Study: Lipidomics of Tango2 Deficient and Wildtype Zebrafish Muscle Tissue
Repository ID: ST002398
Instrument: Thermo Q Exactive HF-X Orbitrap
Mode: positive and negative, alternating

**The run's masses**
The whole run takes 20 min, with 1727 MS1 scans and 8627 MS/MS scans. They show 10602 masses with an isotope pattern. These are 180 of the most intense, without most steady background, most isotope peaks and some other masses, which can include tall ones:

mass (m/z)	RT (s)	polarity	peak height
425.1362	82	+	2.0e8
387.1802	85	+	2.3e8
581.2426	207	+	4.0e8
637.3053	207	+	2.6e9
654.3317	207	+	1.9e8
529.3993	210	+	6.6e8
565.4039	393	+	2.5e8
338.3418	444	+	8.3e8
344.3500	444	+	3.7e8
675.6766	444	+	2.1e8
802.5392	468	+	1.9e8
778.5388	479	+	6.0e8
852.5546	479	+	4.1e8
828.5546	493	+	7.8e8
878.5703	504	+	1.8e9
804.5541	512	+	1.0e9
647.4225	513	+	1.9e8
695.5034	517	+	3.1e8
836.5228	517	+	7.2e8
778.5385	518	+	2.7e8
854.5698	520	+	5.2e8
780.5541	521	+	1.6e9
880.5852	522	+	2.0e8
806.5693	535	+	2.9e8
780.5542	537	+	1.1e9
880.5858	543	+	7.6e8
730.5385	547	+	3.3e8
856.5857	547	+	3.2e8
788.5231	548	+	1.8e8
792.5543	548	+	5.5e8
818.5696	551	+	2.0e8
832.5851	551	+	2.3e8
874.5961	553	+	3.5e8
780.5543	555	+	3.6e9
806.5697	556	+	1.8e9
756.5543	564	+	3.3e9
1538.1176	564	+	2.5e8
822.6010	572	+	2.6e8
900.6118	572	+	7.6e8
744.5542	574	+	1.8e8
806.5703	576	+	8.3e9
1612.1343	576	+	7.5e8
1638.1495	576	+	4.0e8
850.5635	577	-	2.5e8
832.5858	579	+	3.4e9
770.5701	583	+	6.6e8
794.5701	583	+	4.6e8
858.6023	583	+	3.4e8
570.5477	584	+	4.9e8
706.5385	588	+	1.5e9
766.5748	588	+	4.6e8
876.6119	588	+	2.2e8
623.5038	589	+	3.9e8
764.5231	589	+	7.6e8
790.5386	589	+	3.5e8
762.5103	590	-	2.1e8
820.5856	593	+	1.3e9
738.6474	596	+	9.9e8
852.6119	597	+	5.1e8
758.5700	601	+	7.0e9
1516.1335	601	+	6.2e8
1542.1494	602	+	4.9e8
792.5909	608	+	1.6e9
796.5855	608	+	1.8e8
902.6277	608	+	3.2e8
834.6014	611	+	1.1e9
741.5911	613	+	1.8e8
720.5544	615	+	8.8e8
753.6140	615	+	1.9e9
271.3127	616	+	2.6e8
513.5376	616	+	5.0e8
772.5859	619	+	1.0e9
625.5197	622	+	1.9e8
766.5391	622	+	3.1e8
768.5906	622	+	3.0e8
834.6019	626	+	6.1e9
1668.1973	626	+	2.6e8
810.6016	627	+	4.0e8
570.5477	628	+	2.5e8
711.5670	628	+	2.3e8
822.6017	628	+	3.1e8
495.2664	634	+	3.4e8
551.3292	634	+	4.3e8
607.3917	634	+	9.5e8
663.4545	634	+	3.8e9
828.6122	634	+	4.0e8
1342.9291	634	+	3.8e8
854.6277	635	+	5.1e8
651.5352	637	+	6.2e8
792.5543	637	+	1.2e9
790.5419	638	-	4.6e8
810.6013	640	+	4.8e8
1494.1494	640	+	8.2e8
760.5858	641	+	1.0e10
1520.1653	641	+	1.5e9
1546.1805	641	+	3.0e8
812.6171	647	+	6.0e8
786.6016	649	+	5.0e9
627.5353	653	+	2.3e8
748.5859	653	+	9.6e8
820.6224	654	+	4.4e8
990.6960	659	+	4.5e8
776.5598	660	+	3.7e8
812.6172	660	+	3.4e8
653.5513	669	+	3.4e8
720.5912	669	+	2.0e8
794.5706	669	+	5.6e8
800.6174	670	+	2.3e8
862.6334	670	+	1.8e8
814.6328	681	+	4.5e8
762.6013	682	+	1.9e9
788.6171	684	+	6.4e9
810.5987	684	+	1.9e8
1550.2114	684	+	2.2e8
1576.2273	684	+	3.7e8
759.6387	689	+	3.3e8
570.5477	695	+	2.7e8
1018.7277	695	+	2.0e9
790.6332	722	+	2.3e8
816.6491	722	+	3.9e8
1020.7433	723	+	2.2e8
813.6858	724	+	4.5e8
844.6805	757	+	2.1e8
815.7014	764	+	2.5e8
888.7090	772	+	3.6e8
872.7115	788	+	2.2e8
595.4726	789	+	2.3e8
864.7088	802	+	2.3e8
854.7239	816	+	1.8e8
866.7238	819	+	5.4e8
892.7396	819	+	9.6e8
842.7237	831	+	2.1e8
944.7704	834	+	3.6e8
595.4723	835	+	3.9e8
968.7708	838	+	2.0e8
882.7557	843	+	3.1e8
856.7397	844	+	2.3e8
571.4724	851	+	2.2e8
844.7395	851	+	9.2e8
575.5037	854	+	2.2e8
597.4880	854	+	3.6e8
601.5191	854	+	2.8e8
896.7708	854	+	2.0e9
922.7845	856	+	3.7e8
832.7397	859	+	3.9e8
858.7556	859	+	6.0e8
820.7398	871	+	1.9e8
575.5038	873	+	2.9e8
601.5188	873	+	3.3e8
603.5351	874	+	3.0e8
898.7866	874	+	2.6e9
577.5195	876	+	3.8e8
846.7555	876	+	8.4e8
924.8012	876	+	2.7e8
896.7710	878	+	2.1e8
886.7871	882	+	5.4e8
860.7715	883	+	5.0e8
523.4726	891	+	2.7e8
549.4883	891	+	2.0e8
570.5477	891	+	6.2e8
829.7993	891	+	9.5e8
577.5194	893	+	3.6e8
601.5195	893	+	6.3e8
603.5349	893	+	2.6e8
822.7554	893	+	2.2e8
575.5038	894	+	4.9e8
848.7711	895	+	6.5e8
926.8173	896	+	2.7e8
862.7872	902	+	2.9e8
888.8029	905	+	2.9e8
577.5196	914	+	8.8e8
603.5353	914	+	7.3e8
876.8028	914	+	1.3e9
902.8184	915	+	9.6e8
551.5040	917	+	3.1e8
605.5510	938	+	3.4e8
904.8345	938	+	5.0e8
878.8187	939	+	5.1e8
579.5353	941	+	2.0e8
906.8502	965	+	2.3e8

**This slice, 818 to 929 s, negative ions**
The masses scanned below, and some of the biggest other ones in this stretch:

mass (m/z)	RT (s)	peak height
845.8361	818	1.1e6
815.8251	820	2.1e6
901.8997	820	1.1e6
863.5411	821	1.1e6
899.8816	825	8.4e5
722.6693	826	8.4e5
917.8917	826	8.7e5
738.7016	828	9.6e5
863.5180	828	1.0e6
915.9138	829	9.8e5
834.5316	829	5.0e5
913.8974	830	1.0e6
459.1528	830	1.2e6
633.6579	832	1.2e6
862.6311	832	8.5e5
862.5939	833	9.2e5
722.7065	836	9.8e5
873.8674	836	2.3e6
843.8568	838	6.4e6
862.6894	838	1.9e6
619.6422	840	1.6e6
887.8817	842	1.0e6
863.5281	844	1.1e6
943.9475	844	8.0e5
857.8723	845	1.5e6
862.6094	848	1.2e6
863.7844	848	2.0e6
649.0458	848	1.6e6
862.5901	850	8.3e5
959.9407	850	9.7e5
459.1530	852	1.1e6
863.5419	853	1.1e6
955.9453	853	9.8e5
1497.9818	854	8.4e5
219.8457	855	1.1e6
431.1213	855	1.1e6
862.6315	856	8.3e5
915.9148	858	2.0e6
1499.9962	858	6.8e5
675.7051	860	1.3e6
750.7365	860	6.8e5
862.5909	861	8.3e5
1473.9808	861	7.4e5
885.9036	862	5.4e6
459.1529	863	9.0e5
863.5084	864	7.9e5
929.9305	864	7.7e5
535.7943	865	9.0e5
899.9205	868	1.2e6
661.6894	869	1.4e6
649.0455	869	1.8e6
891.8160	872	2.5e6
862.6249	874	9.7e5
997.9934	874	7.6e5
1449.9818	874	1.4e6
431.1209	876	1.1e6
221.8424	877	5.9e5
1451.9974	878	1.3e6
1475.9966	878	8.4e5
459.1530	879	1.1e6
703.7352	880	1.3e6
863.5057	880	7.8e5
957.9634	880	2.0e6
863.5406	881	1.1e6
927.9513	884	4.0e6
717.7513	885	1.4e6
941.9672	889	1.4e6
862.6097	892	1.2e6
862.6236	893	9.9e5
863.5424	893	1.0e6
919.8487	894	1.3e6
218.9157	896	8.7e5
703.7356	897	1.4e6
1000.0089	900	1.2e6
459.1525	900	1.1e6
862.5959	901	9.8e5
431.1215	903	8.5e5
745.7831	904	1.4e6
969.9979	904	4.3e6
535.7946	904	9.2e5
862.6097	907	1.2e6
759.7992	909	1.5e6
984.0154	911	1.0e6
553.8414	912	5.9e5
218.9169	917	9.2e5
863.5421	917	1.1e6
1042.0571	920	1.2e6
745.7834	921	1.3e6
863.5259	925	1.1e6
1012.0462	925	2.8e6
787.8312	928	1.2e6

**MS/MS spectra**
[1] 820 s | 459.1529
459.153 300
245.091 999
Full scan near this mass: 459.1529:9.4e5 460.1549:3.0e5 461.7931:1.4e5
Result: Ranked ion formulas (unconfirmed): C21H23N4O8- 0.27.

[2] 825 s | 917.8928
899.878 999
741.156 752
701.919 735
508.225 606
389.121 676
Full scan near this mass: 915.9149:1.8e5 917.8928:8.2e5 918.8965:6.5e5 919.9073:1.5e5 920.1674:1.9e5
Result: Best ion formula, uncertain: C60H117O5-. Much of the strong signal is not assigned to this ion.

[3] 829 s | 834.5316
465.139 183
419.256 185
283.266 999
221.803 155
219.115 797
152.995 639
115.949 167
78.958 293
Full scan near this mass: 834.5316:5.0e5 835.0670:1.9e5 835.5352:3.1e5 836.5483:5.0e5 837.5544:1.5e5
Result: Best ion formula, uncertain: C46H77NO10P-. This spectrum alone may not be enough to confirm it.

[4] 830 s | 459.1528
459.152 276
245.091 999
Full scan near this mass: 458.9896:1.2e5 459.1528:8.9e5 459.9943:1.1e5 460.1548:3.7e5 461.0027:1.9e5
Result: Ranked ion formulas (unconfirmed): C21H23N4O8- 0.34.

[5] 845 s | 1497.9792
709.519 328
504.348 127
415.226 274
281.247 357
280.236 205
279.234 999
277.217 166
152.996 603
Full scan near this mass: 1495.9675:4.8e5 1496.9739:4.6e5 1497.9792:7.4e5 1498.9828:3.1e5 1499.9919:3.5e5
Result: Best ion formula, uncertain: C85H143O17P2-. Estimated probability 0.66.
Peak formulas, by exact mass: 152.996 C3H6O5P-; 279.234 C18H31O2-; 415.226 C21H36O6P-; 504.348 C30H48O6-•

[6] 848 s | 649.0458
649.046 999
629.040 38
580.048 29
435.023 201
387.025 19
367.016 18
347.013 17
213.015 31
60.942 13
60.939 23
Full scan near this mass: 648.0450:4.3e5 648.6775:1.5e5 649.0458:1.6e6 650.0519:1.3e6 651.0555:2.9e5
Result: Losses from the precursor: HF to 629.040.

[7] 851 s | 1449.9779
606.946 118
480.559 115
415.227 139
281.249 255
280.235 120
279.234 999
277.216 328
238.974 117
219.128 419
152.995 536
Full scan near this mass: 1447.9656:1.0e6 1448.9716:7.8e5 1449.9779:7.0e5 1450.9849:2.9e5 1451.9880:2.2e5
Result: C81H143O17P2-; most likely C81H144O17P2 as [M-H]-. No structure assigned. Estimated probability 0.73. Likely class: Glycerophospholipids.
Peak formulas, by exact mass: 238.974 C2H9O9P2-; 279.234 C18H31O2-; 281.249 C18H33O2-; 415.227 C21H36O6P-

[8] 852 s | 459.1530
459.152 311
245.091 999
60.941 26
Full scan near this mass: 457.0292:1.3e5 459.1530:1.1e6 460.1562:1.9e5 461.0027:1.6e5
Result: Ranked ion formulas (unconfirmed): C21H23N4O8- 0.43.

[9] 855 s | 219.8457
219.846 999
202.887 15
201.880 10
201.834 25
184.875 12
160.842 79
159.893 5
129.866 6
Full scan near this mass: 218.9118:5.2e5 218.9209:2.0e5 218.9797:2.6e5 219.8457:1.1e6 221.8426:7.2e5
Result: Likely inorganic or metal-containing ion. Estimated probability 0.80.

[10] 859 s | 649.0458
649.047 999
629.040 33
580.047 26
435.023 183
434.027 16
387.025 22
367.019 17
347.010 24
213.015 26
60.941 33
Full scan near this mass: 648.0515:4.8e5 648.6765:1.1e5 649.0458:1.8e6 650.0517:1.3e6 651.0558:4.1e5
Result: Losses from the precursor: HF to 629.040.

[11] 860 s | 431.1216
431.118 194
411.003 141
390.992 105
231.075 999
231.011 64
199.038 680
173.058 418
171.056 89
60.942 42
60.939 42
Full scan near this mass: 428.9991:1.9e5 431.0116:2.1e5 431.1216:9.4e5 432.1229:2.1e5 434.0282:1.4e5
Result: Ranked ion formulas (unconfirmed): C19H19N4O8- 0.41.

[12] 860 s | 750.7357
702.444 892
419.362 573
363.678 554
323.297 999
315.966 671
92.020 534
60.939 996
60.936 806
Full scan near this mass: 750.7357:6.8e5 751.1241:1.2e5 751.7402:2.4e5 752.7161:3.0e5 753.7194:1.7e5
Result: Best ion formula, uncertain: C48H96NO4-. Much of the strong signal is not assigned to this ion.

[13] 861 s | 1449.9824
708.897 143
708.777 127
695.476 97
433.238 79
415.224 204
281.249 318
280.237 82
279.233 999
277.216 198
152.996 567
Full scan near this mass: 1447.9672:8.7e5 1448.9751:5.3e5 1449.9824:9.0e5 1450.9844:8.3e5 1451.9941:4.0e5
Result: C81H143O17P2-; most likely C81H144O17P2 as [M-H]-. No structure assigned. This scan alone may not settle the call. Estimated probability 0.72.
Peak formulas, by exact mass: 152.996 C3H6O5P-; 279.233 C18H31O2-; 281.249 C18H33O2-; 433.238 C21H38O7P-

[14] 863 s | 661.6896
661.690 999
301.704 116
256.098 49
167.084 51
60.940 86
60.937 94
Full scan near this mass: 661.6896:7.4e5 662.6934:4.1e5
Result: Likely inorganic or metal-containing ion. Estimated probability 0.65.

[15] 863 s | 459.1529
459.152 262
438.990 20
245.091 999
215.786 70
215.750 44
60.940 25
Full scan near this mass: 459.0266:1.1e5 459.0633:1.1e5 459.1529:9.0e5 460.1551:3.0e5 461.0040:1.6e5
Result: Ranked ion formulas (unconfirmed): C21H23N4O8- 0.34.

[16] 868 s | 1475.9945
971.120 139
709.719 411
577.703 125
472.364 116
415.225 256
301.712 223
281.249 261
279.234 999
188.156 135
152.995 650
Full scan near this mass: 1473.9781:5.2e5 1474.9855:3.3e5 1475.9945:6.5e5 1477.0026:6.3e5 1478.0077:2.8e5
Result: Best ion formula, uncertain: C83H145O17P2-. This scan alone may not settle the call.

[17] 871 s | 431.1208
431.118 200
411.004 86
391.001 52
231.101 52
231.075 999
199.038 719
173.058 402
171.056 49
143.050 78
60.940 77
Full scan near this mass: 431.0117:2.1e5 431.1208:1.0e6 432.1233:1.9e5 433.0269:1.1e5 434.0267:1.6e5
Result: Ranked ion formulas (unconfirmed): C19H19N4O8- 0.25.

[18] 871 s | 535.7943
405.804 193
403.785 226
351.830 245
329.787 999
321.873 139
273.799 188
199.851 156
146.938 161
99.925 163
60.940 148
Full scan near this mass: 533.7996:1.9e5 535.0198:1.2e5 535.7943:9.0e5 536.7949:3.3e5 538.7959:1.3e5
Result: Likely inorganic or metal-containing ion. Estimated probability 0.80.

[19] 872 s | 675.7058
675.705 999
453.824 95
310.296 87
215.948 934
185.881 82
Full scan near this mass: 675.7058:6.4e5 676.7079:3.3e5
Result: Likely inorganic or metal-containing ion. Estimated probability 0.65.

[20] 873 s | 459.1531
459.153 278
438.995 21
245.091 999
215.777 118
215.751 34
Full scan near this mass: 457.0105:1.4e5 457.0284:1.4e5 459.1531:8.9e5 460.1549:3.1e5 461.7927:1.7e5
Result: Ranked ion formulas (unconfirmed): C21H23N4O8- 0.29.

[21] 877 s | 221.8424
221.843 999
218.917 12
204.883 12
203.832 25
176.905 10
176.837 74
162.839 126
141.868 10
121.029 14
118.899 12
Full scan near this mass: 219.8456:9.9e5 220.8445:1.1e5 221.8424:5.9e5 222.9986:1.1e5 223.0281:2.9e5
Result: Likely inorganic or metal-containing ion. Estimated probability 0.80.

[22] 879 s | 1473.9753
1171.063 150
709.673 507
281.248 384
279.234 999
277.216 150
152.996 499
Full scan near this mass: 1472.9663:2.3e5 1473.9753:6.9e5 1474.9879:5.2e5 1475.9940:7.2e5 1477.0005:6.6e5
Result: Best ion formula, uncertain: C83H143O17P2-. This scan alone may not settle the call. Estimated probability 0.76.
Peak formulas, by exact mass: 152.996 C3H6O5P-; 279.234 C18H31O2-

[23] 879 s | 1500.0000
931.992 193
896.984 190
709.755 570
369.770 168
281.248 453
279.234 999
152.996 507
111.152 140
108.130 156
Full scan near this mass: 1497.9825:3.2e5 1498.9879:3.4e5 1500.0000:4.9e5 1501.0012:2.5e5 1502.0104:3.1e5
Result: Best ion formula, uncertain: C85H145O17P2-.

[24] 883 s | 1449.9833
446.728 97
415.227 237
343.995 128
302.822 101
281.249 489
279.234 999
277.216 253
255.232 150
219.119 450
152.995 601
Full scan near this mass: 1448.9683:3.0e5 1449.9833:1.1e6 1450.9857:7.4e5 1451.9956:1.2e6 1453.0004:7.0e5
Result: C81H143O17P2-; most likely C81H144O17P2 as [M-H]-. No structure assigned. Estimated probability 0.74.
Peak formulas, by exact mass: 219.119 C17H15-; 279.234 C18H31O2-; 281.249 C18H33O2-; 415.227 C21H36O6P-

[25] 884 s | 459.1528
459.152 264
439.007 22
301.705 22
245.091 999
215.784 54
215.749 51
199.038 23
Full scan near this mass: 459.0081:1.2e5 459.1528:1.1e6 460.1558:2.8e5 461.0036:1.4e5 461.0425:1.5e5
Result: Ranked ion formulas (unconfirmed): C21H23N4O8- 0.24.

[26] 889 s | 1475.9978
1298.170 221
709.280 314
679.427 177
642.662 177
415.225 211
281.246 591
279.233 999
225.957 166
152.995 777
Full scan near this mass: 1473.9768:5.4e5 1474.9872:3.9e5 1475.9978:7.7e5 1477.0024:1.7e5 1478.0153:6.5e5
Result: Best ion formula, uncertain: C83H145O17P2-. This scan alone may not settle the call.

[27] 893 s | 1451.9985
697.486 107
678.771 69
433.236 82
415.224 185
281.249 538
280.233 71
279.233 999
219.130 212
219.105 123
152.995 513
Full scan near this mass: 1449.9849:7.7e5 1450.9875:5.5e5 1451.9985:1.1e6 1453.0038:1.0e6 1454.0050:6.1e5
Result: Best ion formula, uncertain: C81H143O17P2-. What was isolated is the M+2 isotope of that ion. Estimated probability 0.69.

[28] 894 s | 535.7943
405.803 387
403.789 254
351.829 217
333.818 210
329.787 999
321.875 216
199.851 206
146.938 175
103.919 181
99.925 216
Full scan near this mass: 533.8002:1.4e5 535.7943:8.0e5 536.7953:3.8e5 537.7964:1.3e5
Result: Likely inorganic or metal-containing ion. Estimated probability 0.80.

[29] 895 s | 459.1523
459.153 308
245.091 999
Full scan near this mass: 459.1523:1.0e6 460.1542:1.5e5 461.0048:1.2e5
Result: Ranked ion formulas (unconfirmed): C21H23N4O8- 0.37.

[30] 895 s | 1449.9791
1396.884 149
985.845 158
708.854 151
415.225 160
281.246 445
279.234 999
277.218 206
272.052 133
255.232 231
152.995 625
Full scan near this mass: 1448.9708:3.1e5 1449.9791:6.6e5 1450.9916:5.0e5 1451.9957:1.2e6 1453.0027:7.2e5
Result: C81H143O17P2-; most likely C81H144O17P2 as [M-H]-. No structure assigned.

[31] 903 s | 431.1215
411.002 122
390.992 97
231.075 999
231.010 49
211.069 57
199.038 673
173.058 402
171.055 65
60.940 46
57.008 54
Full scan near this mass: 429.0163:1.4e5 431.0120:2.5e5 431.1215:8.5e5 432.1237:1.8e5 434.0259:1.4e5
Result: Ranked ion formulas (unconfirmed): C19H19N4O8- 0.56. Top candidate: [M-H]- of C19H20N4O8. Assuming C19H19N4O8-: assigned product ions: 231.075 C7H11N4O5-, 211.069 C4H11N4O6-, 199.038 C7H7N2O5-, 173.058 C6H9N2O4-.

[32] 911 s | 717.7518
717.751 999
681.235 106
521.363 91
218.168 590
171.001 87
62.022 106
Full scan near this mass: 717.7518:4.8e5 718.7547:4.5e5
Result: Ranked ion formulas (unconfirmed): C49H97O2- 0.36.

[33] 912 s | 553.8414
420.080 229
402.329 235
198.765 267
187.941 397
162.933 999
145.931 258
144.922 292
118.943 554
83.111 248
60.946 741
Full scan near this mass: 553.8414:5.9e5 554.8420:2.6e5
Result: Likely inorganic or metal-containing ion. Estimated probability 0.65.

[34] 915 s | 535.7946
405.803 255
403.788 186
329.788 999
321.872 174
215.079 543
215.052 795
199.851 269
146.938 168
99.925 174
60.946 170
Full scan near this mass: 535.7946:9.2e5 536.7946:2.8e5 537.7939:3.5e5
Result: Likely inorganic or metal-containing ion. Estimated probability 0.80.

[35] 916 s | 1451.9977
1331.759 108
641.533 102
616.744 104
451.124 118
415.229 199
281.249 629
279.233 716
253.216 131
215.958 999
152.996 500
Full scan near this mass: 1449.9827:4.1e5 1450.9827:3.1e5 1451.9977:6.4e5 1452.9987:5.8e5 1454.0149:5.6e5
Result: Best ion formula, uncertain: C81H145O17P2-. Estimated probability 0.73.
Peak formulas, by exact mass: 152.996 C3H6O5P-; 279.233 C18H31O2-; 281.249 C18H33O2-

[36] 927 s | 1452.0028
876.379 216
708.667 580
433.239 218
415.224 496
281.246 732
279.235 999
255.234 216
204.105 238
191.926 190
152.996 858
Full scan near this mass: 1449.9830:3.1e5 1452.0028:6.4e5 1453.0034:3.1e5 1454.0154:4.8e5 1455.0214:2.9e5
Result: Best ion formula, uncertain: C81H145O17P2-.

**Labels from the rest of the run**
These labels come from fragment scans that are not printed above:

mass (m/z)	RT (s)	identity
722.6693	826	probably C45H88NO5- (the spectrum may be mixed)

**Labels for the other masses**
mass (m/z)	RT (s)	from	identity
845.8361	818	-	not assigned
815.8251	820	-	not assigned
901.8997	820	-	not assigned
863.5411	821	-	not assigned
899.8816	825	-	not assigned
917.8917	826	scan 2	tentatively C60H117O5- (the spectrum may be mixed)
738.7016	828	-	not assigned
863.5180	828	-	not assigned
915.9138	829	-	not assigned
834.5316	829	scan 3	tentatively C46H77NO10P-
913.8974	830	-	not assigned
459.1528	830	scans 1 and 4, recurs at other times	not assigned (perhaps background, or a peak's tail)
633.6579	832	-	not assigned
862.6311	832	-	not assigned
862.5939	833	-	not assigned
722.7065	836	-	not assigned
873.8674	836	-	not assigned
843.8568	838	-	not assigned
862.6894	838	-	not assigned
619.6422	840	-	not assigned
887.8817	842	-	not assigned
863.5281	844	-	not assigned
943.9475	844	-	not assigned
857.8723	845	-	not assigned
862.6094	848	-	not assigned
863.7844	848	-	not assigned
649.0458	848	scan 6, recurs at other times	not assigned (perhaps background, or a peak's tail)
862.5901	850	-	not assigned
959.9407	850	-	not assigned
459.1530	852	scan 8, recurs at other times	not assigned (perhaps background, or a peak's tail)
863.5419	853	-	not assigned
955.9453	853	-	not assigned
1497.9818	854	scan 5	tentatively C85H143O17P2-
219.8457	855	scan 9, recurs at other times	probably an inorganic or metal-containing ion (perhaps background, or a peak's tail)
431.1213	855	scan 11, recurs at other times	not assigned (perhaps background, or a peak's tail)
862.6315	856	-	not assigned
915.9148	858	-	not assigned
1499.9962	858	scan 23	tentatively C85H145O17P2-
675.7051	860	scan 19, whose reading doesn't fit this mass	not assigned
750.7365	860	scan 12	tentatively C48H96NO4- (the spectrum may be mixed)
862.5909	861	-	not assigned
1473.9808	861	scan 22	tentatively C83H143O17P2-
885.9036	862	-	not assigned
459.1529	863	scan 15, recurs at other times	not assigned (perhaps background, or a peak's tail)
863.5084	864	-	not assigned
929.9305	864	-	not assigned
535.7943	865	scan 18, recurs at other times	probably an inorganic or metal-containing ion (perhaps background, or a peak's tail)
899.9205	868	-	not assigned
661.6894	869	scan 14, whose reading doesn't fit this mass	not assigned
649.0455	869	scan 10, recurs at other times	not assigned (perhaps background, or a peak's tail)
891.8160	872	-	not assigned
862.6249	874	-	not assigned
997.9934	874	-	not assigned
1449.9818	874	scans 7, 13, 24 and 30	probably C81H144O17P2 [M-H]-
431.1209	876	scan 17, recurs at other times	not assigned (perhaps background, or a peak's tail)
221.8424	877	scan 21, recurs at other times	probably an inorganic or metal-containing ion (perhaps background, or a peak's tail)
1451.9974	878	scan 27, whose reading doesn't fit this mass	not assigned
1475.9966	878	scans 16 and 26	tentatively C83H145O17P2-
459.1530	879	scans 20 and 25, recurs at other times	not assigned (perhaps background, or a peak's tail)
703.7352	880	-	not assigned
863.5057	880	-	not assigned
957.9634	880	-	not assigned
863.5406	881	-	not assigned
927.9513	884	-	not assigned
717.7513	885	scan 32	not assigned
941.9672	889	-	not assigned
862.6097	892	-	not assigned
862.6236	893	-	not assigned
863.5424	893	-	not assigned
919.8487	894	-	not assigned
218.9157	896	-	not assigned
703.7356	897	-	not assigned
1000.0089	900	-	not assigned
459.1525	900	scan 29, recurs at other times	not assigned (perhaps background, or a peak's tail)
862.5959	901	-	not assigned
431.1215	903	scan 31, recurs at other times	not assigned (perhaps background, or a peak's tail)
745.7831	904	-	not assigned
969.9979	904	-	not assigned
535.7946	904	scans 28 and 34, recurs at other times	probably an inorganic or metal-containing ion (perhaps background, or a peak's tail)
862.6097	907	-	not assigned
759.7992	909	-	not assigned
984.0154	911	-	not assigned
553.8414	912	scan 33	probably an inorganic or metal-containing ion
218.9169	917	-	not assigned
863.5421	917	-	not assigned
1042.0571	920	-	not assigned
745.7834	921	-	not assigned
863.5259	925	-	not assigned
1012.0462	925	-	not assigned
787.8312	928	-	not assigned